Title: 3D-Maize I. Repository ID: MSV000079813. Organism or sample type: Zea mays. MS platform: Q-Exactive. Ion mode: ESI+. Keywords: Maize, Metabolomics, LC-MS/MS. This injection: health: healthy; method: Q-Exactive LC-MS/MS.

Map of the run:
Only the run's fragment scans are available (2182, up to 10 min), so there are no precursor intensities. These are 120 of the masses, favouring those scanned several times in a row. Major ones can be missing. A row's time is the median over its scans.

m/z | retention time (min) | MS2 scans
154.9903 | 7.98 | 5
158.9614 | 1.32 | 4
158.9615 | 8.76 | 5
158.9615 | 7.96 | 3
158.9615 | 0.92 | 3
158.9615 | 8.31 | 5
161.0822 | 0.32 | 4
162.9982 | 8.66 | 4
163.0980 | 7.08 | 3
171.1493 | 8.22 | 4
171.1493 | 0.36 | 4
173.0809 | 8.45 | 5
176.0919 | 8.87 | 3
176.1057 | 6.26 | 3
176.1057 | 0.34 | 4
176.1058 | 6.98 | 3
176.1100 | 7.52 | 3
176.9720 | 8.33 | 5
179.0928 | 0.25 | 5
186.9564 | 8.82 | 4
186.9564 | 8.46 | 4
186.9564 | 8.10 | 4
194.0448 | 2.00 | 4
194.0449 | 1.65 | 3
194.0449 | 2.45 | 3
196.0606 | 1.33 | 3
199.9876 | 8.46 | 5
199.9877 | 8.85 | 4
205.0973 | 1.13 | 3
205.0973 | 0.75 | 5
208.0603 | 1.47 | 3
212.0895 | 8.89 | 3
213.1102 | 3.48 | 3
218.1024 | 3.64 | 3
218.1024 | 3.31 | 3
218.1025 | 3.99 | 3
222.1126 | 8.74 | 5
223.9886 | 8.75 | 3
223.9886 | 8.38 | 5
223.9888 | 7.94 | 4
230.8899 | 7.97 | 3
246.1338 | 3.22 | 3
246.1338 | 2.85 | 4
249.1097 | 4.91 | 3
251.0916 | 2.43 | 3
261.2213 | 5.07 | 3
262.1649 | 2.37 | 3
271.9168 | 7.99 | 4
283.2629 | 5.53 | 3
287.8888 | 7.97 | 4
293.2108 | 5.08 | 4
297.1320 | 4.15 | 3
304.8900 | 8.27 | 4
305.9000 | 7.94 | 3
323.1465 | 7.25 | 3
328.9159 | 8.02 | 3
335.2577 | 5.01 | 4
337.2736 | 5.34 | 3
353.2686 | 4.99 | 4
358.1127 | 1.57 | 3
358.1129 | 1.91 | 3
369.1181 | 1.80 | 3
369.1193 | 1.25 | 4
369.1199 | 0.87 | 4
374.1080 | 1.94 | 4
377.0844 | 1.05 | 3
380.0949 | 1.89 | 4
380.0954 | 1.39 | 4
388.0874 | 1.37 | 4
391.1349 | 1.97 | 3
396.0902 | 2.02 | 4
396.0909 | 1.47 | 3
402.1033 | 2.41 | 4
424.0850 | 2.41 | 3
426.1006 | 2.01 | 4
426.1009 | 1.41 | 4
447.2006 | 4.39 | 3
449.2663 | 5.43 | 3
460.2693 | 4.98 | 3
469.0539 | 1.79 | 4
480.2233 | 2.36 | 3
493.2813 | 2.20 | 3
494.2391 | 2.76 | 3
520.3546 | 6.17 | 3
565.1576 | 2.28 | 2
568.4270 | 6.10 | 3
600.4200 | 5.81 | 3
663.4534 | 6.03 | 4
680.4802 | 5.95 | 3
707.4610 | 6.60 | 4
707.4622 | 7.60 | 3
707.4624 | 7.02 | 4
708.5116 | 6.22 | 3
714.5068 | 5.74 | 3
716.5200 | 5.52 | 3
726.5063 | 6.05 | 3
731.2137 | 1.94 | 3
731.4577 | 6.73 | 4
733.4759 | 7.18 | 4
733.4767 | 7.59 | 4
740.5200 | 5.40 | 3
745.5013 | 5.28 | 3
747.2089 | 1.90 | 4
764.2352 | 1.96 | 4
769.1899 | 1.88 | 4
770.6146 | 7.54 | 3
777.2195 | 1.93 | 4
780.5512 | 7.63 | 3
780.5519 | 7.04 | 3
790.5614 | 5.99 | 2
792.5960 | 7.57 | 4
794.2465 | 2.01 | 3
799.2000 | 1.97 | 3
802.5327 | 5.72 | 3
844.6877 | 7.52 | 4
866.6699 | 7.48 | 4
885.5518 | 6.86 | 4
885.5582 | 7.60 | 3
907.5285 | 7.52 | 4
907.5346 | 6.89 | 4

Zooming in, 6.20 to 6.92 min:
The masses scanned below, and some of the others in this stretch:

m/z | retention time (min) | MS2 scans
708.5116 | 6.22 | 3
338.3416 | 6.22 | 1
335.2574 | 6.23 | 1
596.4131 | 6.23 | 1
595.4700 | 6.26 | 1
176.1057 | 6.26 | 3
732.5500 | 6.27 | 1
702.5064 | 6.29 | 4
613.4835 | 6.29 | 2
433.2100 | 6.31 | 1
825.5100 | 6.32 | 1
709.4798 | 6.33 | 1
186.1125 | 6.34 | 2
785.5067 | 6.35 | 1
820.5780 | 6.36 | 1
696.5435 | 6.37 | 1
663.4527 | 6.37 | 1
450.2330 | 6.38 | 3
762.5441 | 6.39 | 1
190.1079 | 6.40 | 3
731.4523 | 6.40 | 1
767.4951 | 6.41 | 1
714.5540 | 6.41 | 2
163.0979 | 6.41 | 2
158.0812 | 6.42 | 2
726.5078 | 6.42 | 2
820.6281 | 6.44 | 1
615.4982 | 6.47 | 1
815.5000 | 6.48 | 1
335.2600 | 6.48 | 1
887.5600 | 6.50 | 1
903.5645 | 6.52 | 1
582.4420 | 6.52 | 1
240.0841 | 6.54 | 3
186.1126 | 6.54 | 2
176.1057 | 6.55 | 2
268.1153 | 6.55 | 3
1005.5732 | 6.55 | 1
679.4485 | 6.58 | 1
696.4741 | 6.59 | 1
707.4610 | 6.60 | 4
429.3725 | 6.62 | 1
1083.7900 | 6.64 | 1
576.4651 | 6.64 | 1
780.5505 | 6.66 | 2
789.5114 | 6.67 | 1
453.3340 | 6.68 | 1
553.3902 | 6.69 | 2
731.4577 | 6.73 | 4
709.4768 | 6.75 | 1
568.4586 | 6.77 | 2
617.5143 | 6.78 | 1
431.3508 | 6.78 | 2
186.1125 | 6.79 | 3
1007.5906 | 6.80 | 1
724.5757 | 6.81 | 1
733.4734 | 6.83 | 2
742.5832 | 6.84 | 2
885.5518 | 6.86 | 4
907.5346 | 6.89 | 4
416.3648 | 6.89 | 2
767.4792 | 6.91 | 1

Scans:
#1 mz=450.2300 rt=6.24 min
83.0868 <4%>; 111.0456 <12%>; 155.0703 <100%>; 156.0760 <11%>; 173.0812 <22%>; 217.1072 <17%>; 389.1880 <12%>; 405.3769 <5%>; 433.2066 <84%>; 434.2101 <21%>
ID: Small ions: 173.0812 C8H13O4+, 155.0703 C8H11O3+. Formula candidates: C24H36NO5S+ 0.21.

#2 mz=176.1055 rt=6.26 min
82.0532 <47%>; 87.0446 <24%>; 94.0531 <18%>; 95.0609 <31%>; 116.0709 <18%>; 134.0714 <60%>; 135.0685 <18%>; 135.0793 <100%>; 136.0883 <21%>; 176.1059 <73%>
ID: Small ions: 134.0714 C7H8N3+, 87.0446 C4H7O2+.

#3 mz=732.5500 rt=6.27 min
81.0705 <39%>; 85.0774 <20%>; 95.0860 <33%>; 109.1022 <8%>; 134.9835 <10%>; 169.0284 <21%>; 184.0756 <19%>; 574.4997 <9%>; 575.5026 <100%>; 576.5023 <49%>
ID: Small ions: 95.0860 C7H11+, 81.0705 C6H9+.

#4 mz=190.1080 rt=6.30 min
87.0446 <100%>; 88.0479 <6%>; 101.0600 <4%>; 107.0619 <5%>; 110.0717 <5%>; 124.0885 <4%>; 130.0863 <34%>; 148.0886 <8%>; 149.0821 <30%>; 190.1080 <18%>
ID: Composition C8H16NO4+; not identified further.
Fragment ions:
87.0446 C4H7O2+ loss of C4H9NO2
101.0600 C5H9O2+ loss of C3H7NO2
130.0863 C6H12NO2+ loss of C2H4O2
149.0821 C6H13O4+ loss of C2H3N
190.1080 precursor

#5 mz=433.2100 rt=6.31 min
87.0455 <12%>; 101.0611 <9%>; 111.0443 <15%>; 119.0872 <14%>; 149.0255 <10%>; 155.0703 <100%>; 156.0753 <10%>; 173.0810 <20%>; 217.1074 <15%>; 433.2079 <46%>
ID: Small ions: 155.0703 C8H11O3+, 111.0443 C6H7O2+.

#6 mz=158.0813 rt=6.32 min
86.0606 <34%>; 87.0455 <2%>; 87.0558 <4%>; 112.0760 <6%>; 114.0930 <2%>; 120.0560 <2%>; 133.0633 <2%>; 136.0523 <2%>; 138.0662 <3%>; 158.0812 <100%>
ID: Composition C7H12NO3+; not identified further. May be an in-source fragment.
Fragment ions:
86.0606 C4H8NO+ loss of C3H4O2
112.0760 C6H10NO+ loss of CH2O2
158.0812 precursor

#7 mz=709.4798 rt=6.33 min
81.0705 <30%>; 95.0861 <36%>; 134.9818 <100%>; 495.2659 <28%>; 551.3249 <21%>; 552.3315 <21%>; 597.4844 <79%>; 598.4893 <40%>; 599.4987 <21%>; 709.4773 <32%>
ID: C38H71NaO8P+; most likely C38H71O8P as [M+Na]+. No structure assigned.

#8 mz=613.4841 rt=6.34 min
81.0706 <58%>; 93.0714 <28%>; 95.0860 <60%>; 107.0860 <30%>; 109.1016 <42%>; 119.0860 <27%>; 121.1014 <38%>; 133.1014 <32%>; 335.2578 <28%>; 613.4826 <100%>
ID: C39H65O5+; most likely C39H64O5 as [M+H]+. No structure assigned. Class: Glycerolipids.
Fragment ions:
81.0706 C6H9+
95.0860 C7H11+
107.0860 C8H11+
109.1016 C8H13+
119.0860 C9H11+
121.1014 C9H13+
133.1014 C10H13+
613.4826 precursor

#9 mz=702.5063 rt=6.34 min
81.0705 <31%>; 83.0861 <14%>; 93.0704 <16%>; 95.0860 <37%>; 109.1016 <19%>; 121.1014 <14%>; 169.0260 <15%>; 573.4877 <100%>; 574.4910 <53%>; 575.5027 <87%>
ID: Tentative composition C38H73NO8P+.
Chance of each structure for C38H69O8P [M+NH4]+:
0.13 CCC=CCC=CCC=CCCCCCCCC(=O)OC(COC(=O)CCCCCCCCCCCCCCC)COP(=O)(O)OC
0.87 not listed
Fragment ions:
81.0705 C6H9+
83.0861 C6H11+
93.0704 C7H9+
95.0860 C7H11+
109.1016 C8H13+
121.1014 C9H13+
169.0260 C4H10O5P+
573.4877 C37H65O4+

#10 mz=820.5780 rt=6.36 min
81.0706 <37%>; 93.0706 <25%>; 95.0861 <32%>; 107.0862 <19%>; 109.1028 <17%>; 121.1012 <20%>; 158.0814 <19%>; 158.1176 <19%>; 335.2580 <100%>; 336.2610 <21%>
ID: Small ions: 158.1176 C8H16NO2+, 158.0814 C7H12NO3+, 121.1012 C9H13+, 107.0862 C8H11+, 95.0861 C7H11+, 93.0706 C7H9+.

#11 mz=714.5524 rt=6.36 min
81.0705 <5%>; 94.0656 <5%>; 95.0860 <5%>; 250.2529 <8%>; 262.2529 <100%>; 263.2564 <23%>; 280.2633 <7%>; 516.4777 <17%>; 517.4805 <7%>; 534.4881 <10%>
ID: A weak lead: HexCer 34:2;O3, C40H75NO9, [M+H]+.
Fragment ions:
81.0705 C6H9+
94.0656 C6H8N+
95.0860 C7H11+
250.2529 C17H32N+
262.2529 C18H32N+
280.2633 C18H34NO+
516.4777 C34H62NO2+ loss of C6H14O7
534.4881 C34H64NO3+ loss of C6H12O6

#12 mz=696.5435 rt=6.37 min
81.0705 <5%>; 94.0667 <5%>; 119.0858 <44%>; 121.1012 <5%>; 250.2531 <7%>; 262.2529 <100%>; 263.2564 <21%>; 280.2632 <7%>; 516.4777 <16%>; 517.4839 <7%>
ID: Comes out with scan 11, and the two masses fit one molecule, C40H75NO9, as [M+H]+ there and [M+H-H2O]+ here. Going by this scan only: A weak lead: HexCer 34:3;O2, C40H73NO8, [M+H]+.
Fragment ions:
81.0705 C6H9+
119.0858 C9H11+
121.1012 C9H13+
250.2531 C17H32N+
262.2529 C18H32N+
516.4777 C34H62NO2+ loss of C6H12O6

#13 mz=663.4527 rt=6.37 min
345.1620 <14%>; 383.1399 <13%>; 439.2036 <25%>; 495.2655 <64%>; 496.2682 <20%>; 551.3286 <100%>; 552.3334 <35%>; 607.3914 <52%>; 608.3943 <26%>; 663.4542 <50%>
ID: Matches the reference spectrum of Tris(2,4-di-tert-butylphenyl)phosphate. Formula C42H63O4P, ion [M+H]+, structure CC(C)(C)c1ccc(OP(=O)(Oc2ccc(C(C)(C)C)cc2C(C)(C)C)Oc2ccc(C(C)(C)C)cc2C(C)(C)C)c(C(C)(C)C)c1. Class: Organic acids and derivatives > Organic phosphoric acids and derivatives.
Fragment ions:
439.2036 C26H32O4P+
551.3286 C34H48O4P+ loss of C8H16
607.3914 C38H56O4P+ loss of C4H8
663.4542 precursor

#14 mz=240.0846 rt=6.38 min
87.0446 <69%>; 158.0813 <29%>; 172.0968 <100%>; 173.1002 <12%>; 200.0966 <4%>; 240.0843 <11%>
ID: C9H15NNaO5+; most likely C9H15NO5 as [M+Na]+. No structure assigned. Class: Carboxylic acids and derivatives. Another ion of the same compound would help confirm this.
Fragment ions:
87.0446 C4H7O2+ loss of C5H8NNaO3
158.0813 C7H12NO3+ loss of C2H3NaO2
172.0968 C8H14NO3+ loss of CHNaO2
240.0843 precursor

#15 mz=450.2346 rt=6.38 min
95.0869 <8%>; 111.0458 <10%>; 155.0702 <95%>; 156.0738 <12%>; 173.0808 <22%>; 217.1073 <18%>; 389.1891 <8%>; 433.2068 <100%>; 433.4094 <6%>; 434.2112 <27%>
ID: Small ions: 155.0702 C8H11O3+. Formula candidates: C20H36NO10+ 0.36.

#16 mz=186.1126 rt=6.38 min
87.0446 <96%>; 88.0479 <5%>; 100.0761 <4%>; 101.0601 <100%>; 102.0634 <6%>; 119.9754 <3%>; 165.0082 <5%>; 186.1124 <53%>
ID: Composition C9H16NO3+; not identified further.
Fragment ions:
87.0446 C4H7O2+ loss of C5H9NO
100.0761 C5H10NO+ loss of C4H6O2
101.0601 C5H9O2+ loss of C4H7NO
186.1124 precursor

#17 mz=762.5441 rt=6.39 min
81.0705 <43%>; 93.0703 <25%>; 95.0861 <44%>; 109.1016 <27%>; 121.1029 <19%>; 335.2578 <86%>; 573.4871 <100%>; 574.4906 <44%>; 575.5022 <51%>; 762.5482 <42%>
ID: Small ions: 109.1016 C8H13+, 95.0861 C7H11+, 93.0703 C7H9+, 81.0705 C6H9+.

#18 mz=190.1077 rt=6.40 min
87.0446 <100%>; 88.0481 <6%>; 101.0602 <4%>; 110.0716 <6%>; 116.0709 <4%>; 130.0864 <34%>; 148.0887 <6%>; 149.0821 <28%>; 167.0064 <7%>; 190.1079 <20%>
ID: Composition C8H16NO4+; not identified further.
Fragment ions:
87.0446 C4H7O2+ loss of C4H9NO2
101.0602 C5H9O2+ loss of C3H7NO2
116.0709 C5H10NO2+ loss of C3H6O2
130.0864 C6H12NO2+ loss of C2H4O2
149.0821 C6H13O4+ loss of C2H3N
190.1079 precursor

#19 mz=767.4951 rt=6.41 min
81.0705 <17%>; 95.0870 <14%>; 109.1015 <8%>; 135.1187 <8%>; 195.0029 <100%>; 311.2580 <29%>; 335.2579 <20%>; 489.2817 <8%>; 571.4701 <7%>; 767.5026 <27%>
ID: Small ions: 109.1015 C8H13+, 81.0705 C6H9+.

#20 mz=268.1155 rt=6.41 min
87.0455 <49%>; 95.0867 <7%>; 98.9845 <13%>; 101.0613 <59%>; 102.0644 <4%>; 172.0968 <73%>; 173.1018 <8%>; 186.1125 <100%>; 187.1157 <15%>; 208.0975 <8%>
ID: C11H19NNaO5+; most likely C11H19NO5 as [M+Na]+. No structure assigned. Class: Carboxylic acids and derivatives. Another ion of the same compound would help confirm this.
Fragment ions:
95.0867 C7H11+ loss of C4H8NNaO5
172.0968 C8H14NO3+ loss of C3H5NaO2
186.1125 C9H16NO3+ loss of C2H3NaO2
208.0975 C11H14NO3+

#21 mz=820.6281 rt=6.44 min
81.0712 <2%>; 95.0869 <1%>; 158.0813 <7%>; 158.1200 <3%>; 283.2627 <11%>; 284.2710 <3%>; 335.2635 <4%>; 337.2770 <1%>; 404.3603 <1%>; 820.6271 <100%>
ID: Composition C46H87NNaO9+; not identified further. Another ion of the same compound would help confirm this.

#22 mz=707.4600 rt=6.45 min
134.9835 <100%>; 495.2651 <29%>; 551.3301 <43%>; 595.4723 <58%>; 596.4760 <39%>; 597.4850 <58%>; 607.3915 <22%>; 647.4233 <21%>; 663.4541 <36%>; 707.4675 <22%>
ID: Tentative composition C38H69NaO8P+. A better scan would help confirm this.

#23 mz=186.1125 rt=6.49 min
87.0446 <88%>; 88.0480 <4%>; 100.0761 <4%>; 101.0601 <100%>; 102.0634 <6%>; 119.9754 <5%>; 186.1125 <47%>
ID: Composition C9H16NO3+; not identified further.
Fragment ions:
87.0446 C4H7O2+ loss of C5H9NO
100.0761 C5H10NO+ loss of C4H6O2
101.0601 C5H9O2+ loss of C4H7NO
186.1125 precursor

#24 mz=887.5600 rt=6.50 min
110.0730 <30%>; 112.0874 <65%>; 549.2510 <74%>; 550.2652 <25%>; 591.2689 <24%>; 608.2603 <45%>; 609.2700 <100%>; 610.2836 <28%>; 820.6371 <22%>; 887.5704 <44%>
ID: Tentative composition C55H73N4O6+. The selected precursor is its M+2 isotope peak.

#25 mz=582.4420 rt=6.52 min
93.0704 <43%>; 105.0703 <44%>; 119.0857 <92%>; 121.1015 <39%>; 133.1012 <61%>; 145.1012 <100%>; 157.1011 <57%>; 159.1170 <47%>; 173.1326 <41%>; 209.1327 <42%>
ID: Small ions: 173.1326 C13H17+, 159.1170 C12H15+, 157.1011 C12H13+, 145.1012 C11H13+, 133.1012 C10H13+, 121.1015 C9H13+, 119.0857 C9H11+, 105.0703 C8H9+, 93.0704 C7H9+. Formula candidates: C39H56N3O+ 0.20.

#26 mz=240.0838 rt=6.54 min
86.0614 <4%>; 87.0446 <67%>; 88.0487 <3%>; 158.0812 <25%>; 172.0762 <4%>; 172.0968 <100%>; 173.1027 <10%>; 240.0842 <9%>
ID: C9H15NNaO5+; most likely C9H15NO5 as [M+Na]+. No structure assigned. Another ion of the same compound would help confirm this.
Fragment ions:
87.0446 C4H7O2+ loss of C5H8NNaO3
158.0812 C7H12NO3+ loss of C2H3NaO2
172.0968 C8H14NO3+ loss of CHNaO2
240.0842 precursor

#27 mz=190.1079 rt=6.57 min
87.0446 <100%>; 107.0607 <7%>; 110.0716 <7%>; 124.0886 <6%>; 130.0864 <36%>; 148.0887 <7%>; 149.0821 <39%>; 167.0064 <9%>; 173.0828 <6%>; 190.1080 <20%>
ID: Composition C8H16NO4+; not identified further.
Fragment ions:
87.0446 C4H7O2+ loss of C4H9NO2
130.0864 C6H12NO2+ loss of C2H4O2
149.0821 C6H13O4+ loss of C2H3N
190.1080 precursor

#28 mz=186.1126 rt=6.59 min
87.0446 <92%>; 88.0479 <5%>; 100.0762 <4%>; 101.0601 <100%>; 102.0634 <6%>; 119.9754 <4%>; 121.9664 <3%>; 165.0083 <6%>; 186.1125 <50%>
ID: Composition C9H16NO3+; not identified further.
Fragment ions:
87.0446 C4H7O2+ loss of C5H9NO
100.0762 C5H10NO+ loss of C4H6O2
101.0601 C5H9O2+ loss of C4H7NO
186.1125 precursor

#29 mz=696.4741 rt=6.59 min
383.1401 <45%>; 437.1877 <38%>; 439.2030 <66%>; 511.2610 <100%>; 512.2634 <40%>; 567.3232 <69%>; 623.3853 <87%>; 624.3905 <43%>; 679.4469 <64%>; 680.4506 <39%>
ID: Formula candidates: C44H62N3O4+ 0.22.

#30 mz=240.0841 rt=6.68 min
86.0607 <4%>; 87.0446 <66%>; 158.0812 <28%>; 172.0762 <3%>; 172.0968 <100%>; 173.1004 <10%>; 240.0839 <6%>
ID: C9H15NNaO5+; most likely C9H15NO5 as [M+Na]+. No structure assigned. Class: Carboxylic acids and derivatives. Another ion of the same compound would help confirm this.
Fragment ions:
86.0607 C4H8NO+ loss of C5H7NaO4
87.0446 C4H7O2+ loss of C5H8NNaO3
158.0812 C7H12NO3+ loss of C2H3NaO2
172.0968 C8H14NO3+ loss of CHNaO2
240.0839 precursor

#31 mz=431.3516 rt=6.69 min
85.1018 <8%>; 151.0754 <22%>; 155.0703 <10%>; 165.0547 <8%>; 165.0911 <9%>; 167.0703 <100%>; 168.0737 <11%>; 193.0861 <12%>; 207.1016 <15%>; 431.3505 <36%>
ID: Composition C28H47O3+; not identified further.
Fragment ions:
85.1018 C6H13+
151.0754 C9H11O2+
155.0703 C8H11O3+
165.0547 C9H9O3+
165.0911 C10H13O2+
167.0703 C9H11O3+
193.0861 C11H13O3+
207.1016 C12H15O3+
431.3505 precursor

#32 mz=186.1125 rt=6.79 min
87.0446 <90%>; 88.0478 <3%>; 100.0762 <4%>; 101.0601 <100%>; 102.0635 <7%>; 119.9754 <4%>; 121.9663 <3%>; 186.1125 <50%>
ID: Composition C9H16NO3+; not identified further.
Fragment ions:
87.0446 C4H7O2+ loss of C5H9NO
101.0601 C5H9O2+ loss of C4H7NO
186.1125 precursor

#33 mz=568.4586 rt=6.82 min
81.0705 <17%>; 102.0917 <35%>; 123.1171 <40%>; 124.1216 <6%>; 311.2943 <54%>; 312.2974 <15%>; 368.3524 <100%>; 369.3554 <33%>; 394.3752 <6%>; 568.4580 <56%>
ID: C33H62NO6+; most likely C33H61NO6 as [M+H]+. No structure assigned. Class: Fatty Acyls.
Chance of each structure for C33H61NO6 [M+H]+:
0.22 CCCCCCCCCCCCCCCCCC(=O)OCCN1C(C)(C)CC(OC(=O)CCC(=O)O)CC1(C)C (in silico)
0.78 not listed
Fragment ions:
81.0705 C6H9+
102.0917 C5H12NO+
123.1171 C9H15+
311.2943 C20H39O2+
368.3524 C23H46NO2+
568.4580 precursor

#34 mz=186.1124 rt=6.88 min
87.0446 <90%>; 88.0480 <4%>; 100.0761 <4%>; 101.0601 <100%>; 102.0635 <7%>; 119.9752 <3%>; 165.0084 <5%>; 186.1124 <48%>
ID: Composition C9H16NO3+; not identified further.
Fragment ions:
87.0446 C4H7O2+ loss of C5H9NO
100.0761 C5H10NO+ loss of C4H6O2
101.0601 C5H9O2+ loss of C4H7NO
186.1124 precursor

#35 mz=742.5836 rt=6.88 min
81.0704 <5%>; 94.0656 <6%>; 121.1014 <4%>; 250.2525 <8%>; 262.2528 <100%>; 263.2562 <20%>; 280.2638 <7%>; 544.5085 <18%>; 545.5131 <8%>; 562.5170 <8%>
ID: Lipid HexCer 36:2;O3 (C42H79NO9, [M+H]+); chains and positions are not fixed.
Fragment ions:
81.0704 C6H9+
94.0656 C6H8N+
121.1014 C9H13+
250.2525 C17H32N+
262.2528 C18H32N+
280.2638 C18H34NO+
544.5085 C36H66NO2+ loss of C6H14O7

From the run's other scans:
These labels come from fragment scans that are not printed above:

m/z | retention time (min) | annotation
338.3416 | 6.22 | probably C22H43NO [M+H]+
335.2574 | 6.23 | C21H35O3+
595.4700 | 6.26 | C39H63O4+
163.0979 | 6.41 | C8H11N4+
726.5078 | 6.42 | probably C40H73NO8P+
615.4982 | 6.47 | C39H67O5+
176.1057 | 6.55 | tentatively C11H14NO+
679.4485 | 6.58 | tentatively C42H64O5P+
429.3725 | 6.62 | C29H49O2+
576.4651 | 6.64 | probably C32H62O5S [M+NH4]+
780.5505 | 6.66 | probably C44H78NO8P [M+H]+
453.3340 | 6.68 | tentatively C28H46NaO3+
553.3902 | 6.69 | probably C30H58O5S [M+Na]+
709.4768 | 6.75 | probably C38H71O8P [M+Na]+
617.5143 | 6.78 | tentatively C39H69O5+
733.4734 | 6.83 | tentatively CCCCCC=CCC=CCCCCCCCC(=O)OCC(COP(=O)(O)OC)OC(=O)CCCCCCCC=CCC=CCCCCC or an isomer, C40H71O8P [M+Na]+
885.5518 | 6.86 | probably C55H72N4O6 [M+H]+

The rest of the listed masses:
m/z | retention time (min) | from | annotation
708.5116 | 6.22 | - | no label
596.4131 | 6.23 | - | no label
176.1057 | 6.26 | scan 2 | no label
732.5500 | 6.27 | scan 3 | no label
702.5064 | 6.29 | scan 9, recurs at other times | tentatively C38H73NO8P+ (perhaps background, or a peak's tail)
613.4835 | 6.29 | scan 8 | probably C39H64O5 [M+H]+
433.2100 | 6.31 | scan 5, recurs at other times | no label (perhaps background, or a peak's tail)
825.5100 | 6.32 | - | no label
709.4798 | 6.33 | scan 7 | probably C38H71O8P [M+Na]+
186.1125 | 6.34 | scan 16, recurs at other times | C9H16NO3+ (perhaps background, or a peak's tail)
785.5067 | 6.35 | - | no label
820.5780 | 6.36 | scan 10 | no label
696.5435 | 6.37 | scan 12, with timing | tentatively HexCer 34:3;O2, C40H73NO8 [M+H]+, though it may just be [M+H-H2O]+ of the molecule that gives 714.5540 (tentatively HexCer 34:2;O3)
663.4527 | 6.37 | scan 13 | putatively Tris(2,4-di-tert-butylphenyl)phosphate, C42H63O4P [M+H]+, usually a lab contaminant
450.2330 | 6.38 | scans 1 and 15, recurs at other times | no label (perhaps background, or a peak's tail)
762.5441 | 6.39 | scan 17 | no label
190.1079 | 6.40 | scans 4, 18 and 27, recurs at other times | C8H16NO4+ (perhaps background, or a peak's tail)
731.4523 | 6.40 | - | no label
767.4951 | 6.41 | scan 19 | no label
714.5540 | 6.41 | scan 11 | tentatively HexCer 34:2;O3, C40H75NO9 [M+H]+
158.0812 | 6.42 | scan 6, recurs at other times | probably C7H12NO3+ (perhaps background, or a peak's tail)
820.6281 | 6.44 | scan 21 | probably C46H87NNaO9+
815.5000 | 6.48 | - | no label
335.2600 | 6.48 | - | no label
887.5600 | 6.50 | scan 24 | perhaps an isotope peak of C55H73N4O6+
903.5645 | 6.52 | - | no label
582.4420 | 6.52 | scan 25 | no label
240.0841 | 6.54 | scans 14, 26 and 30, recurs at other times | probably C9H15NO5 [M+Na]+ (perhaps background, or a peak's tail)
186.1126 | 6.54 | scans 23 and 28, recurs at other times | C9H16NO3+ (perhaps background, or a peak's tail)
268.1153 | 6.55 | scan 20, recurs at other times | probably C11H19NO5 [M+Na]+ (perhaps background, or a peak's tail)
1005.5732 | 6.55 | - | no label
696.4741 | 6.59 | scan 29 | no label
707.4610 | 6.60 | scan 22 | tentatively C38H69NaO8P+
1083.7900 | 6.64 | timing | probably [2M+Na]+ of the molecule that gives 553.3902 (C30H58O5S)
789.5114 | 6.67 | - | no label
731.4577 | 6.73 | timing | probably [M+2Na-H]+ of the molecule that gives 709.4768 (C38H71O8P)
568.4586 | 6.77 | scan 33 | probably C33H61NO6 [M+H]+
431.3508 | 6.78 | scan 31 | C28H47O3+
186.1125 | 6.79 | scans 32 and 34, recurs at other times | C9H16NO3+ (perhaps background, or a peak's tail)
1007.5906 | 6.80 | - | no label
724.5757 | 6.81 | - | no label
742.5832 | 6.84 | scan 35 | HexCer 36:2;O3, C42H79NO9 [M+H]+
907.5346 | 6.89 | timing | probably [M+Na]+ of the molecule that gives 885.5518 (C55H72N4O6)
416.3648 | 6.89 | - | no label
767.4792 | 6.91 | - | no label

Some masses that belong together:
- At 6.69 min, 2 masses probably come from one molecule, C30H58O5S: 553.3902 [M+Na]+ and 1083.7900 [2M+Na]+.
- At 6.75 min, 2 masses probably come from one molecule, C38H71O8P: 709.4768 [M+Na]+ and 731.4577 [M+2Na-H]+.
- At 6.86 min, 2 masses probably come from one molecule, C55H72N4O6: 885.5518 [M+H]+ and 907.5346 [M+Na]+.